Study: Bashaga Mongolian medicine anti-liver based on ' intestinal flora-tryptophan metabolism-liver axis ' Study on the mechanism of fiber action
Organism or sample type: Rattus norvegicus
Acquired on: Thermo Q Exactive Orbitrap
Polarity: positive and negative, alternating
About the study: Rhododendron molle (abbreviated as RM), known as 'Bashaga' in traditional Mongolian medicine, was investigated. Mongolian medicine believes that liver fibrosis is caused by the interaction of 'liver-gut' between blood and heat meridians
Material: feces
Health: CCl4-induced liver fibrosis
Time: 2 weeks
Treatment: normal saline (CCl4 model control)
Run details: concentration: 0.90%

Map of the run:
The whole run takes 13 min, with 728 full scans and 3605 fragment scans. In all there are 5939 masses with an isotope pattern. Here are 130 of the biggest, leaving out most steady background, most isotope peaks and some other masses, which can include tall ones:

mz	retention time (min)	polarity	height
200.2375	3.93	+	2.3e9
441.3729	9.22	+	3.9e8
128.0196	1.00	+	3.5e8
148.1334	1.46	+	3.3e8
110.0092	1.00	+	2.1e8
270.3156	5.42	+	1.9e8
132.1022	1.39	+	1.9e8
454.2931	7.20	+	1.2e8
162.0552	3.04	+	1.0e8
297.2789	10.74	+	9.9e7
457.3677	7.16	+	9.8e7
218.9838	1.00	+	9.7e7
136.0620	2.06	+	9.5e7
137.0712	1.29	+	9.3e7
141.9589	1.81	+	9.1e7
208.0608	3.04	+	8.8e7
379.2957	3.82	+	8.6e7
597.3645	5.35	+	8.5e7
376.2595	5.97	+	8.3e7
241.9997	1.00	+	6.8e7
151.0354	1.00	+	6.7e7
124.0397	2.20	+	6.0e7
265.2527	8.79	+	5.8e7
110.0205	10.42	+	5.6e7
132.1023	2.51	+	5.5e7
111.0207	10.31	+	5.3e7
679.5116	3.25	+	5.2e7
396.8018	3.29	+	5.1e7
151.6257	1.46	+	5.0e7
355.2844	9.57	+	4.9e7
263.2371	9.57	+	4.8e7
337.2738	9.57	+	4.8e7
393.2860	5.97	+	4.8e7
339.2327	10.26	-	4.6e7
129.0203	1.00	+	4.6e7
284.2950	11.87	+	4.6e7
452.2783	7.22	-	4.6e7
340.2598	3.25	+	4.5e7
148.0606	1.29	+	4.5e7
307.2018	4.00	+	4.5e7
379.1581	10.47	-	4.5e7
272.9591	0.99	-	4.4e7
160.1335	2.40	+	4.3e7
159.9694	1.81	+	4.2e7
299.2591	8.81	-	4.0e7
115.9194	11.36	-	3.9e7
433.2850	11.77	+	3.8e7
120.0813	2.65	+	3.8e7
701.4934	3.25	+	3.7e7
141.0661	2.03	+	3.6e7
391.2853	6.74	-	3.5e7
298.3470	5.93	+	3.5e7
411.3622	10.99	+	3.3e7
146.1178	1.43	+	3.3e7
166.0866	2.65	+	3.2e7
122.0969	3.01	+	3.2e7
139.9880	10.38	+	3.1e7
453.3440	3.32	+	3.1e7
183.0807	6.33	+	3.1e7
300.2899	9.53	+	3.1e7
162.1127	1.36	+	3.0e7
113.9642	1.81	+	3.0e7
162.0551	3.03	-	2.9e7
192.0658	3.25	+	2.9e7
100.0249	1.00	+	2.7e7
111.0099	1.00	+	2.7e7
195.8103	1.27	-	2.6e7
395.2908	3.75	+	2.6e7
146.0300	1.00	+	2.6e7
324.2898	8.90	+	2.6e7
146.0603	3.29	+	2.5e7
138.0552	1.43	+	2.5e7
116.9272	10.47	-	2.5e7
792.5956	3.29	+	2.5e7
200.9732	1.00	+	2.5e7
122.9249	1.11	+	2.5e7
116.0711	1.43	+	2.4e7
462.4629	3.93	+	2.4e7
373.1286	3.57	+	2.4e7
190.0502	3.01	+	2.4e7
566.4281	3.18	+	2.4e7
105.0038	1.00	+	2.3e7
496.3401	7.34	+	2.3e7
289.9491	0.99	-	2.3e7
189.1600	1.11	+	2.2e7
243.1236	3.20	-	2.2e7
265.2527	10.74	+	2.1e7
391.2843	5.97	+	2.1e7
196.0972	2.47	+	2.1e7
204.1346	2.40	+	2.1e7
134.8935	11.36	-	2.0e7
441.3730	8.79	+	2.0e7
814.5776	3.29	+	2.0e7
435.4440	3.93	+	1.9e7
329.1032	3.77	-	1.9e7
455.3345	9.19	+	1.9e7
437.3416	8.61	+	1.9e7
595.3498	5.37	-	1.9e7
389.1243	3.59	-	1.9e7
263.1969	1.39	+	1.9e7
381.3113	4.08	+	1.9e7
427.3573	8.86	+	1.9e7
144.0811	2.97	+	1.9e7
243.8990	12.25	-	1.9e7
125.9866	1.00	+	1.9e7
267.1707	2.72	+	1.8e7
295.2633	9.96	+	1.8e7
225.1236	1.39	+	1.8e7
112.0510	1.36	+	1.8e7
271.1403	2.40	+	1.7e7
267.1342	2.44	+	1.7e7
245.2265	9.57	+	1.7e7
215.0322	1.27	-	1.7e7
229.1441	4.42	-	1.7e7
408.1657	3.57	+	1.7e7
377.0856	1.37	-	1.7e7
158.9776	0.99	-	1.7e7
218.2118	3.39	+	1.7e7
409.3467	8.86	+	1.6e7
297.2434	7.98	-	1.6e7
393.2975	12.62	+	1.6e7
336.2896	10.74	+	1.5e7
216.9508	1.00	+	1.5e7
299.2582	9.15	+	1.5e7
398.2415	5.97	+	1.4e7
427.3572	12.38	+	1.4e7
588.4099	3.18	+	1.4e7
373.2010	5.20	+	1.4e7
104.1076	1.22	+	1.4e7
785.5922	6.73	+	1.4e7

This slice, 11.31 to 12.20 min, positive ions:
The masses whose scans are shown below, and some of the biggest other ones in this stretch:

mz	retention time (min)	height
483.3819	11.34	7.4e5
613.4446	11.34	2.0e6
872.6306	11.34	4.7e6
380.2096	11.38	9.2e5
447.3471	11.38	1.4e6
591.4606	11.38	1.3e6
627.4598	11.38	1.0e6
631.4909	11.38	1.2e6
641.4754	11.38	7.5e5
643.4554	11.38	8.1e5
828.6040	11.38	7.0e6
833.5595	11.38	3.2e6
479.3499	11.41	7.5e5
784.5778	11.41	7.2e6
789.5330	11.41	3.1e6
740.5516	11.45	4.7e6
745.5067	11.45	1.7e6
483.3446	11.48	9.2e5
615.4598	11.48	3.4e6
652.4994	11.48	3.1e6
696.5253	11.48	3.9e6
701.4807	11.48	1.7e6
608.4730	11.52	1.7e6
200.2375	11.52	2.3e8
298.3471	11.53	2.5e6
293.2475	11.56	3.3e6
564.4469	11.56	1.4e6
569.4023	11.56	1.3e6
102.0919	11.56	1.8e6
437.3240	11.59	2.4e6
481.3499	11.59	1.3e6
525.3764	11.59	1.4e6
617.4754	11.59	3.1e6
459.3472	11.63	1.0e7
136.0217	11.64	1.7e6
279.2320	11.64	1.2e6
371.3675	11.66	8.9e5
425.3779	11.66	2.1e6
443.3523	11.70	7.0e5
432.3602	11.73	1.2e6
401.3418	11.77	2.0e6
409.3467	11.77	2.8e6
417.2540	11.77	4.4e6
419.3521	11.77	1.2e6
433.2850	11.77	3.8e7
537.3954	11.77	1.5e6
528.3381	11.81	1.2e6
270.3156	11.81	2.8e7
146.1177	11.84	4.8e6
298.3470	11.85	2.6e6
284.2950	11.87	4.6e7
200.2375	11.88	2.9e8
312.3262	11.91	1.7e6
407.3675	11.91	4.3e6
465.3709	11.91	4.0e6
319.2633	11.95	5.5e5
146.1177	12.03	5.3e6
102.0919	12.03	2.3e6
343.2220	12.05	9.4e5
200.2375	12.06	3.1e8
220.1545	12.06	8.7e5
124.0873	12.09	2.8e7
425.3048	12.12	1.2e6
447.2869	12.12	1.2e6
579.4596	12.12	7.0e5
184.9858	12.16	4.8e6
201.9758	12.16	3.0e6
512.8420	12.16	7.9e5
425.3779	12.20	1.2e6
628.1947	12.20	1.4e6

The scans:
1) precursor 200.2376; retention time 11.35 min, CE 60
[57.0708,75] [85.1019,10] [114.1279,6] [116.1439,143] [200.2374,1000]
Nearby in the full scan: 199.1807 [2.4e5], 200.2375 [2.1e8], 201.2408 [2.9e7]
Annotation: Composition C13H30N+; not identified further. Class: Organonitrogen compounds.
Annotated peaks:
200.2374 C13H30N+ (precursor)
116.1439 C7H18N+ loss of C6H12
114.1279 C7H16N+ loss of C6H14
85.1019 C6H13+
57.0708 C4H9+

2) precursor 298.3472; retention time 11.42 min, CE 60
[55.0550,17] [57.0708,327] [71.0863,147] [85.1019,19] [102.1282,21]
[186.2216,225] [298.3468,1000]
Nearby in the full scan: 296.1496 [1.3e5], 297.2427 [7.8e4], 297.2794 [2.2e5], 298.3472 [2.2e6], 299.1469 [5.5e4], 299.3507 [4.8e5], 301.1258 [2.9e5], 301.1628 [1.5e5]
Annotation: Composition C20H44N+; not identified further.
Annotated peaks:
298.3468 C20H44N+ (precursor)
186.2216 C12H28N+
102.1282 C6H16N+
85.1019 C6H13+
71.0863 C5H11+
57.0708 C4H9+
55.0550 C4H7+

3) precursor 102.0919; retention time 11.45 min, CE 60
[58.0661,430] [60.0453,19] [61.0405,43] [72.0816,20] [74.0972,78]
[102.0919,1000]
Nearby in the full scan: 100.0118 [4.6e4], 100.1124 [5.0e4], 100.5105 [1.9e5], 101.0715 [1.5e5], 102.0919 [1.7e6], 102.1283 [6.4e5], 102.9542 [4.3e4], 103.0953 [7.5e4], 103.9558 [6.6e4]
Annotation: Composition C5H12NO+; not identified further.
Annotated peaks:
102.0919 C5H12NO+ (precursor)
74.0972 C4H12N+ loss of CO
72.0816 C4H10N+ loss of CH2O
60.0453 C2H6NO+ loss of C3H6
58.0661 C3H8N+ loss of C2H4O

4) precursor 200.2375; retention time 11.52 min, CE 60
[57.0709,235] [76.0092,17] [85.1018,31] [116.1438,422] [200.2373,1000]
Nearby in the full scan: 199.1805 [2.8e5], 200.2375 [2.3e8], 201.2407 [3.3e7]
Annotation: Composition C13H30N+; not identified further.
Annotated peaks:
200.2373 C13H30N+ (precursor)
116.1438 C7H18N+ loss of C6H12
85.1018 C6H13+
57.0709 C4H9+

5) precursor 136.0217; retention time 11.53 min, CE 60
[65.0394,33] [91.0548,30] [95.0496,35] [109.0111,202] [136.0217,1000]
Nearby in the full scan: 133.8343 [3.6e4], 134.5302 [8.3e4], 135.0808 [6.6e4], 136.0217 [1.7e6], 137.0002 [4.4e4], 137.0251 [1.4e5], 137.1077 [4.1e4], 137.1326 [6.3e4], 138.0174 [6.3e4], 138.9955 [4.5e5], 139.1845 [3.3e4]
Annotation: Composition C7H6NS+; not identified further.
Annotated peaks:
136.0217 C7H6NS+ (precursor)
109.0111 C6H5S+ loss of HCN
65.0394 C5H5+ loss of C2HNS

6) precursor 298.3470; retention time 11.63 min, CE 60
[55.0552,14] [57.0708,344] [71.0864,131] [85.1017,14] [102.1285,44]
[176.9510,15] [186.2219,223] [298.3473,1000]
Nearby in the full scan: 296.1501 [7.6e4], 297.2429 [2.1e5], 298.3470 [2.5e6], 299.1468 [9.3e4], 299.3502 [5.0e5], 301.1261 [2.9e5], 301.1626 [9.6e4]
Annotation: Composition C20H44N+; not identified further. Class: Organonitrogen compounds.
Annotated peaks:
298.3473 C20H44N+ (precursor)
186.2219 C12H28N+
102.1285 C6H16N+
85.1017 C6H13+
71.0864 C5H11+
57.0708 C4H9+
55.0552 C4H7+

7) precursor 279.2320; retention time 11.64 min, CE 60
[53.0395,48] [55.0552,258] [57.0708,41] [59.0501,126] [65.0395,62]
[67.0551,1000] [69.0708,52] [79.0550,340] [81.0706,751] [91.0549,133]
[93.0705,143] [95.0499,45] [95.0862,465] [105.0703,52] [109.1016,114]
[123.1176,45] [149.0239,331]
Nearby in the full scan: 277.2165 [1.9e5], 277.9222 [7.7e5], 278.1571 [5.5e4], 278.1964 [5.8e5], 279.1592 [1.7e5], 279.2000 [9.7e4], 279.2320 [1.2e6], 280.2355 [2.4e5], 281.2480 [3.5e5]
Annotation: Composition C18H31O2+; not identified further.
Annotated peaks:
123.1176 C9H15+
109.1016 C8H13+
105.0703 C8H9+
95.0862 C7H11+
95.0499 C6H7O+
93.0705 C7H9+
91.0549 C7H7+
81.0706 C6H9+
79.0550 C6H7+
69.0708 C5H9+
67.0551 C5H7+
65.0395 C5H5+
59.0501 C3H7O+
57.0708 C4H9+
55.0552 C4H7+
53.0395 C4H5+

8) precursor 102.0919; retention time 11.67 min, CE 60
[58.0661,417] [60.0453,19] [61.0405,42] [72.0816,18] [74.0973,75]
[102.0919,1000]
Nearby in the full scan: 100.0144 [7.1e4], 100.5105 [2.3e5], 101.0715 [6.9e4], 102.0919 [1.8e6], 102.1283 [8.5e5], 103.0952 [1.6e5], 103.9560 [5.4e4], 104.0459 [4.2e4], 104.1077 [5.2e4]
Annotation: Composition C5H12NO+; not identified further.
Annotated peaks:
102.0919 C5H12NO+ (precursor)
74.0973 C4H12N+ loss of CO
72.0816 C4H10N+ loss of CH2O
60.0453 C2H6NO+ loss of C3H6
58.0661 C3H8N+ loss of C2H4O

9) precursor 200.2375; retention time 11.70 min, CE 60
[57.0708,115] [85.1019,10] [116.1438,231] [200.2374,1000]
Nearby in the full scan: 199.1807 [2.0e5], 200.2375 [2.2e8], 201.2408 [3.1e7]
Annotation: Composition C13H30N+; not identified further. Class: Organonitrogen compounds.
Annotated peaks:
200.2374 C13H30N+ (precursor)
116.1438 C7H18N+ loss of C6H12
85.1019 C6H13+
57.0708 C4H9+

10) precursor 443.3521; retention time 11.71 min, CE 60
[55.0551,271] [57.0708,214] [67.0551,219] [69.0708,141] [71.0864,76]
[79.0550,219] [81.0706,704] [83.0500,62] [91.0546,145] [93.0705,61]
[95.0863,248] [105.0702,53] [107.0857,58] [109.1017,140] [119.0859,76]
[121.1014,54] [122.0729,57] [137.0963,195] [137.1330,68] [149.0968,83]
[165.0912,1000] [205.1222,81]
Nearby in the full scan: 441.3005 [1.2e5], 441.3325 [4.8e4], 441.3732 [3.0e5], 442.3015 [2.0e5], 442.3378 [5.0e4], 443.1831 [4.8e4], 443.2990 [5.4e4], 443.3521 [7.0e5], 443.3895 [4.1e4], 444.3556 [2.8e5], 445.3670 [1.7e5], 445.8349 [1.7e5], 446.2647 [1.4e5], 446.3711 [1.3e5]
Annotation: Composition C29H47O3+; not identified further. Class: Prenol lipids.
Candidates, with the chance of each:
13'-carboxy-alpha-tocopherol, Cc1c(C)c2c(c(C)c1O)CCC(C)(CCCC(C)CCCC(C)CCCC(C)C(=O)O)O2 as [M+H-H2O]+: 17%
CC(C)=CCCC(C)=CCCC(C)=CCCC(C)(O)CCc1c(C)c(O)c(C)c(C)c1O as [M+H]+: 6%
CC(C=O)=CCCC(C)CCCC(C)CCCC1(C)CCc2c(C)c(O)c(C)c(C)c2O1 as [M+H]+ (in silico): 4%
not listed: 73%
Annotated peaks:
165.0912 C10H13O2+
149.0968 C10H13O+
137.1330 C10H17+
137.0963 C9H13O+
121.1014 C9H13+
119.0859 C9H11+
109.1017 C8H13+
107.0857 C8H11+
105.0702 C8H9+
95.0863 C7H11+
93.0705 C7H9+
91.0546 C7H7+
83.0500 C5H7O+
81.0706 C6H9+
79.0550 C6H7+
71.0864 C5H11+
69.0708 C5H9+
67.0551 C5H7+
57.0708 C4H9+
55.0551 C4H7+

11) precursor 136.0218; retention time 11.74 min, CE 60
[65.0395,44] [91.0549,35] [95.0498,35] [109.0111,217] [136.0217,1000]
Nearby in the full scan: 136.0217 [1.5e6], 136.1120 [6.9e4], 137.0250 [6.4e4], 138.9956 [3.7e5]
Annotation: Composition C7H6NS+; not identified further.
Annotated peaks:
136.0217 C7H6NS+ (precursor)
109.0111 C6H5S+ loss of HCN
65.0395 C5H5+ loss of C2HNS

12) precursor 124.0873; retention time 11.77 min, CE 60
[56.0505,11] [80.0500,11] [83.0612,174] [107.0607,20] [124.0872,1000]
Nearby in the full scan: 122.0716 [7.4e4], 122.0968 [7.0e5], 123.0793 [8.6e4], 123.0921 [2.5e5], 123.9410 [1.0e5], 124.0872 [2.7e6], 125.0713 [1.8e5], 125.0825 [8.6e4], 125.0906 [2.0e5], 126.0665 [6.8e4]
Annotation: Composition C6H10N3+; not identified further.
Annotated peaks:
124.0872 C6H10N3+ (precursor)
107.0607 C6H7N2+ loss of NH3
83.0612 C4H7N2+ loss of C2H3N
80.0500 C5H6N+ loss of CH4N2
56.0505 C3H6N+ loss of C3H4N2

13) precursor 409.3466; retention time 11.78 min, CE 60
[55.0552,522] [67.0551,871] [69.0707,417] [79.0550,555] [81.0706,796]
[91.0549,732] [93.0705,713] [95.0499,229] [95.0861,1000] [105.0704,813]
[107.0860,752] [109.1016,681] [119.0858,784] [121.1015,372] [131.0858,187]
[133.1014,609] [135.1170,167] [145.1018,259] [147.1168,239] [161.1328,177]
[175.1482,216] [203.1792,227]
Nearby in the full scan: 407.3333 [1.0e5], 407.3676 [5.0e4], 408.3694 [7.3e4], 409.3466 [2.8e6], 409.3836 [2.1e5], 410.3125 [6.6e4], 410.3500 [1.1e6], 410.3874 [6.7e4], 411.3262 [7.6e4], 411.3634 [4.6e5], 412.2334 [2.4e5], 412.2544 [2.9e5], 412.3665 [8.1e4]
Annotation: Composition C29H45O+; not identified further.
Annotated peaks:
175.1482 C13H19+
161.1328 C12H17+
147.1168 C11H15+
145.1018 C11H13+
135.1170 C10H15+
133.1014 C10H13+
131.0858 C10H11+
121.1015 C9H13+
119.0858 C9H11+
109.1016 C8H13+
107.0860 C8H11+
105.0704 C8H9+
95.0861 C7H11+
95.0499 C6H7O+
93.0705 C7H9+
91.0549 C7H7+
81.0706 C6H9+
79.0550 C6H7+
69.0707 C5H9+
67.0551 C5H7+
55.0552 C4H7+

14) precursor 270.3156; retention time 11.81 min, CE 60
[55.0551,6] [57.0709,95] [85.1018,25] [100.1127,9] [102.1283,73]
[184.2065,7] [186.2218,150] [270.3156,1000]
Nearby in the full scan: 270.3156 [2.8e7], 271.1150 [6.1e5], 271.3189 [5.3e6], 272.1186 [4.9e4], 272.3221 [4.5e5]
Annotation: Composition C18H40N+; not identified further.
Annotated peaks:
270.3156 C18H40N+ (precursor)
186.2218 C12H28N+ loss of C6H12
184.2065 C12H26N+ loss of C6H14
102.1283 C6H16N+
100.1127 C6H14N+
85.1018 C6H13+
57.0709 C4H9+
55.0551 C4H7+

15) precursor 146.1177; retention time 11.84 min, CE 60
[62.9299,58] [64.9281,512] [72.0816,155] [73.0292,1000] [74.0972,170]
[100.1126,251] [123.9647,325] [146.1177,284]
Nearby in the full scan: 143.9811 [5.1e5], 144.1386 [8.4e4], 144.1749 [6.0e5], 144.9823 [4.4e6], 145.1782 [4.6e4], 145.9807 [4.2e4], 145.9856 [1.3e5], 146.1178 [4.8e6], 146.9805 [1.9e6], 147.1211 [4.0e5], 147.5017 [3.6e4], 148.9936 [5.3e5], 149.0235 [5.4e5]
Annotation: Composition C7H16NO2+; not identified further.
Annotated peaks:
146.1177 C7H16NO2+ (precursor)
100.1126 C6H14N+ loss of CH2O2
74.0972 C4H12N+ loss of C3H4O2
73.0292 C3H5O2+ loss of C4H11N
72.0816 C4H10N+ loss of C3H6O2

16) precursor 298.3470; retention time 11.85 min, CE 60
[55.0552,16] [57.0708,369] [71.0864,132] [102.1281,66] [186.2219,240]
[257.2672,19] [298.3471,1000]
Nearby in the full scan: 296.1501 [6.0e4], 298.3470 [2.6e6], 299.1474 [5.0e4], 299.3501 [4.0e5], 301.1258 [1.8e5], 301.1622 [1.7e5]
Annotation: Composition C20H44N+; not identified further.
Annotated peaks:
298.3471 C20H44N+ (precursor)
186.2219 C12H28N+
102.1281 C6H16N+
71.0864 C5H11+
57.0708 C4H9+
55.0552 C4H7+

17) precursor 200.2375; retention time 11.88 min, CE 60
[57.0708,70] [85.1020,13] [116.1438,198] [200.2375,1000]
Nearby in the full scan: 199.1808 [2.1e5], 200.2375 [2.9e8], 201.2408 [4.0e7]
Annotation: Composition C13H30N+; not identified further.
Annotated peaks:
200.2375 C13H30N+ (precursor)
116.1438 C7H18N+ loss of C6H12
85.1020 C6H13+
57.0708 C4H9+

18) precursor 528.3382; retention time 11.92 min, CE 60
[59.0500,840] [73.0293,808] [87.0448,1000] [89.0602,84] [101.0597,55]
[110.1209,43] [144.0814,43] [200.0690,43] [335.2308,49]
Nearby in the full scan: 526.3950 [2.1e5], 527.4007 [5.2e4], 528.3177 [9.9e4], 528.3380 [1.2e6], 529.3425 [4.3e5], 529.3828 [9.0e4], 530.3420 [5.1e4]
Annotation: Ion C24H50NO11+, likely [M+NH4]+ of C24H46O11; structure open.
Annotated peaks:
101.0597 C5H9O2+
89.0602 C4H9O2+
87.0448 C4H7O2+
73.0293 C3H5O2+
59.0500 C3H7O+

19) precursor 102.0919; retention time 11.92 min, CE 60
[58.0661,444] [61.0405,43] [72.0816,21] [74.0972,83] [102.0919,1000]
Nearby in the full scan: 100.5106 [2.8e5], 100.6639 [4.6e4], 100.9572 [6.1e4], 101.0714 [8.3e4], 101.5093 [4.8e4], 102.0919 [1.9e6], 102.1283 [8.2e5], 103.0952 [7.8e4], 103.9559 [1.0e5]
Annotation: Composition C5H12NO+; not identified further.
Annotated peaks:
102.0919 C5H12NO+ (precursor)
74.0972 C4H12N+ loss of CO
72.0816 C4H10N+ loss of CH2O
58.0661 C3H8N+ loss of C2H4O

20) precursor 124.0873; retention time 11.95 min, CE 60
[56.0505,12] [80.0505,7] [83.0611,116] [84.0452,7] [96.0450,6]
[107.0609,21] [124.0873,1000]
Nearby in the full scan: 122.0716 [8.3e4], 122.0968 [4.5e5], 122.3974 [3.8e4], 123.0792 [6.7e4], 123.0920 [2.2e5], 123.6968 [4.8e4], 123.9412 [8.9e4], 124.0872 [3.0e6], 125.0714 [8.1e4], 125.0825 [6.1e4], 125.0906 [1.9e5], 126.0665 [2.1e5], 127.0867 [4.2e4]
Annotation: Composition C6H10N3+; not identified further.
Annotated peaks:
124.0873 C6H10N3+ (precursor)
107.0609 C6H7N2+ loss of NH3
83.0611 C4H7N2+ loss of C2H3N
80.0505 C5H6N+ loss of CH4N2
56.0505 C3H6N+ loss of C3H4N2

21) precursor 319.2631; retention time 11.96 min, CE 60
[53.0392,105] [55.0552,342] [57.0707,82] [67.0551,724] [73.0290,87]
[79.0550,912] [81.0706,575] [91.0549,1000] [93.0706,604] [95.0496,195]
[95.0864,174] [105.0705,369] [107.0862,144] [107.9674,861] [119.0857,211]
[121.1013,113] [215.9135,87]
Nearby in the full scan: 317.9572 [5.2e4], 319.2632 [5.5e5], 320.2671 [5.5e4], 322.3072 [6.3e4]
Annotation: A weak lead: FA 21:4, C21H34O2, [M+H]+.
Annotated peaks:
121.1013 C9H13+
119.0857 C9H11+
107.0862 C8H11+
105.0705 C8H9+
95.0864 C7H11+
95.0496 C6H7O+
93.0706 C7H9+
91.0549 C7H7+
81.0706 C6H9+
79.0550 C6H7+
73.0290 C3H5O2+
67.0551 C5H7+
57.0707 C4H9+
55.0552 C4H7+
53.0392 C4H5+

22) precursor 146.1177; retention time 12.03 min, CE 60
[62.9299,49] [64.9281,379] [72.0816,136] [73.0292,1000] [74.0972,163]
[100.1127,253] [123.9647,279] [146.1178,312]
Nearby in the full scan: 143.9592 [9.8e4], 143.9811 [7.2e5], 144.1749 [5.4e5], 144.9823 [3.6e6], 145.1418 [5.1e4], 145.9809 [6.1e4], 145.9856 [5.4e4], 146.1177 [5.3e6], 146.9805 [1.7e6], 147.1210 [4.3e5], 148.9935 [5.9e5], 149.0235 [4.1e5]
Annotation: Composition C7H16NO2+; not identified further.
Annotated peaks:
146.1178 C7H16NO2+ (precursor)
100.1127 C6H14N+ loss of CH2O2
74.0972 C4H12N+ loss of C3H4O2
73.0292 C3H5O2+ loss of C4H11N
72.0816 C4H10N+ loss of C3H6O2

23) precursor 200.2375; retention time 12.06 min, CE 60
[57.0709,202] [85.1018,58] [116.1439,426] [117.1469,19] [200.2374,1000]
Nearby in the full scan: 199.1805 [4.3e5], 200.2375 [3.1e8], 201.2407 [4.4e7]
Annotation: Composition C13H30N+; not identified further.
Annotated peaks:
200.2374 C13H30N+ (precursor)
116.1439 C7H18N+ loss of C6H12
85.1018 C6H13+
57.0709 C4H9+

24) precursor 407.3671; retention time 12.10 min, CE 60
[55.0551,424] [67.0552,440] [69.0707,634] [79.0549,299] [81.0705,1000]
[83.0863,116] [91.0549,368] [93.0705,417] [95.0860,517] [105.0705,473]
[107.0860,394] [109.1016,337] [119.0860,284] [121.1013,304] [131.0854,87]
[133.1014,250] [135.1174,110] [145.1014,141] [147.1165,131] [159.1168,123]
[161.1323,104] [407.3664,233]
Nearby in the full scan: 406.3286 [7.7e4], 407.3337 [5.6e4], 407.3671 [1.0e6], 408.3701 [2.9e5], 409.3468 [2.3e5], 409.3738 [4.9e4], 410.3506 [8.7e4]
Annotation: Composition C30H47+; not identified further.
Annotated peaks:
407.3664 C30H47+ (precursor)
159.1168 C12H15+
145.1014 C11H13+
135.1174 C10H15+
133.1014 C10H13+
131.0854 C10H11+
121.1013 C9H13+
119.0860 C9H11+
109.1016 C8H13+
107.0860 C8H11+
105.0705 C8H9+
95.0860 C7H11+
93.0705 C7H9+
91.0549 C7H7+
83.0863 C6H11+
81.0705 C6H9+
79.0549 C6H7+
69.0707 C5H9+
67.0552 C5H7+
55.0551 C4H7+

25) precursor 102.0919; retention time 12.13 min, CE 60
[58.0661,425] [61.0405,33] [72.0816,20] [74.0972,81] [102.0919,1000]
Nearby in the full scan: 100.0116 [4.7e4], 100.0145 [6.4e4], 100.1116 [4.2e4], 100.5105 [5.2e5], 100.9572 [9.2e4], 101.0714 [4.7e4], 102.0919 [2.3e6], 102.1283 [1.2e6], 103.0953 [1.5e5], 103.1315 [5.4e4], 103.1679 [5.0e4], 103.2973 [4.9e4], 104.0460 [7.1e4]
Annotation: Composition C5H12NO+; not identified further.
Annotated peaks:
102.0919 C5H12NO+ (precursor)
74.0972 C4H12N+ loss of CO
72.0816 C4H10N+ loss of CH2O
58.0661 C3H8N+ loss of C2H4O

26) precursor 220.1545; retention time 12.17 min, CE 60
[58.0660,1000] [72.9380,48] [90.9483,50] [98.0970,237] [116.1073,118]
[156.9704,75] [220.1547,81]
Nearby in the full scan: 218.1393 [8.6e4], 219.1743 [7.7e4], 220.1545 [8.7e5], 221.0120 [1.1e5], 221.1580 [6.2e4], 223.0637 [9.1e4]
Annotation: Composition C10H22NO4+; not identified further.
Annotated peaks:
220.1547 C10H22NO4+ (precursor)
116.1073 C6H14NO+
98.0970 C6H12N+
58.0660 C3H8N+

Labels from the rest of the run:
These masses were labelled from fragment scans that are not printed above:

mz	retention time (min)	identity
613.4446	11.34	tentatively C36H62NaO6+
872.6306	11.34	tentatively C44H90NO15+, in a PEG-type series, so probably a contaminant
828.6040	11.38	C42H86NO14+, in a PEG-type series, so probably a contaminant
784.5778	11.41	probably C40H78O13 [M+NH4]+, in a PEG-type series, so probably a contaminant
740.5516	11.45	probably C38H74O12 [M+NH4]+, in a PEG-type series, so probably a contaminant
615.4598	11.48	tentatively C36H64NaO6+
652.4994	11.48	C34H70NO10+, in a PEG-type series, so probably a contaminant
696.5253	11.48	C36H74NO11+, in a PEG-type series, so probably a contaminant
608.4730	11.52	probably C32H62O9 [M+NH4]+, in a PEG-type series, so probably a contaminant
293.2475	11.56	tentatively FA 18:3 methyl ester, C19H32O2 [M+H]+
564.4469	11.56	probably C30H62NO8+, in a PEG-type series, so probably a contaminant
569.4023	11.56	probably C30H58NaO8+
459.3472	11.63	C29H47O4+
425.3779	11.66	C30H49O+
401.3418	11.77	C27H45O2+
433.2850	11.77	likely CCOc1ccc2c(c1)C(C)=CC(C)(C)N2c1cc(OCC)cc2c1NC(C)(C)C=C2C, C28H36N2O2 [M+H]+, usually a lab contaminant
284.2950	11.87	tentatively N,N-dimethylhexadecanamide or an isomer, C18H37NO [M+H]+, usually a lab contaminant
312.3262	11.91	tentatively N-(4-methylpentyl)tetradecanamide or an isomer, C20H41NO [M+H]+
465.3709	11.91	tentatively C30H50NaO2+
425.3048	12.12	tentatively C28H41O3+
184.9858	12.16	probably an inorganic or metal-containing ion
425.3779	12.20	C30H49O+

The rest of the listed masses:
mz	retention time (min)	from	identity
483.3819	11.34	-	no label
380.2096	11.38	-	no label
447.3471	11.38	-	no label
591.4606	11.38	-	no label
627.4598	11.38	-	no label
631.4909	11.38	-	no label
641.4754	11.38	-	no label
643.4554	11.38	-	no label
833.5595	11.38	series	likely an ethoxylated polymer, one of a series 44.026 Da apart in neutral mass
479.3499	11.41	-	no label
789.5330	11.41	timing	probably [M+Na]+ of the molecule that gives 784.5778 (C40H78O13), in a PEG-type series, so probably a contaminant
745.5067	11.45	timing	probably [M+Na]+ of the molecule that gives 740.5516 (C38H74O12), in a PEG-type series, so probably a contaminant
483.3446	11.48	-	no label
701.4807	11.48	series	likely an ethoxylated polymer, one of a series 44.026 Da apart in neutral mass
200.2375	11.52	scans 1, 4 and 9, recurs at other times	C13H30N+ (perhaps background, or a peak's tail)
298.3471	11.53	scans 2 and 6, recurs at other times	C20H44N+ (perhaps background, or a peak's tail)
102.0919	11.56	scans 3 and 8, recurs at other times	C5H12NO+ (perhaps background, or a peak's tail)
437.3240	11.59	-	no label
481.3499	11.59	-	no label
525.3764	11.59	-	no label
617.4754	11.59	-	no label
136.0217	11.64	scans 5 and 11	C7H6NS+
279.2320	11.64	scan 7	C18H31O2+
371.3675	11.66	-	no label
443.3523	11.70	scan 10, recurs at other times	C29H47O3+ (perhaps background, or a peak's tail)
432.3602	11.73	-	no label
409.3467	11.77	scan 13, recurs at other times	C29H45O+ (perhaps background, or a peak's tail)
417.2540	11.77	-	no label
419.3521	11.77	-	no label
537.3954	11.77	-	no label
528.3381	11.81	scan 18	probably C24H46O11 [M+NH4]+
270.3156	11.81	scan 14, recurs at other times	C18H40N+ (perhaps background, or a peak's tail)
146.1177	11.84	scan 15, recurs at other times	C7H16NO2+ (perhaps background, or a peak's tail)
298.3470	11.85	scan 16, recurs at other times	C20H44N+ (perhaps background, or a peak's tail)
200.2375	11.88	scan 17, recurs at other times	C13H30N+ (perhaps background, or a peak's tail)
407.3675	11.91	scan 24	C30H47+
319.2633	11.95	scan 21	tentatively FA 21:4, C21H34O2 [M+H]+
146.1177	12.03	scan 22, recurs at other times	C7H16NO2+ (perhaps background, or a peak's tail)
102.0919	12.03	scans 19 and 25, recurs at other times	C5H12NO+ (perhaps background, or a peak's tail)
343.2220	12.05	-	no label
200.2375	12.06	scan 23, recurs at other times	C13H30N+ (perhaps background, or a peak's tail)
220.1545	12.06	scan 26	C10H22NO4+
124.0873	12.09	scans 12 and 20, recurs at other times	C6H10N3+ (perhaps background, or a peak's tail)
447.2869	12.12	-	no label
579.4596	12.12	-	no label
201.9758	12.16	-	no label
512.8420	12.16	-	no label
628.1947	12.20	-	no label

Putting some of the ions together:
- At 11.41 min, 2 masses probably come from one molecule, C40H78O13, in a PEG-type series, so probably a contaminant: 784.5778 [M+NH4]+ and 789.5330 [M+Na]+.
- At 11.45 min, 2 masses probably come from one molecule, C38H74O12, in a PEG-type series, so probably a contaminant: 740.5516 [M+NH4]+ and 745.5067 [M+Na]+.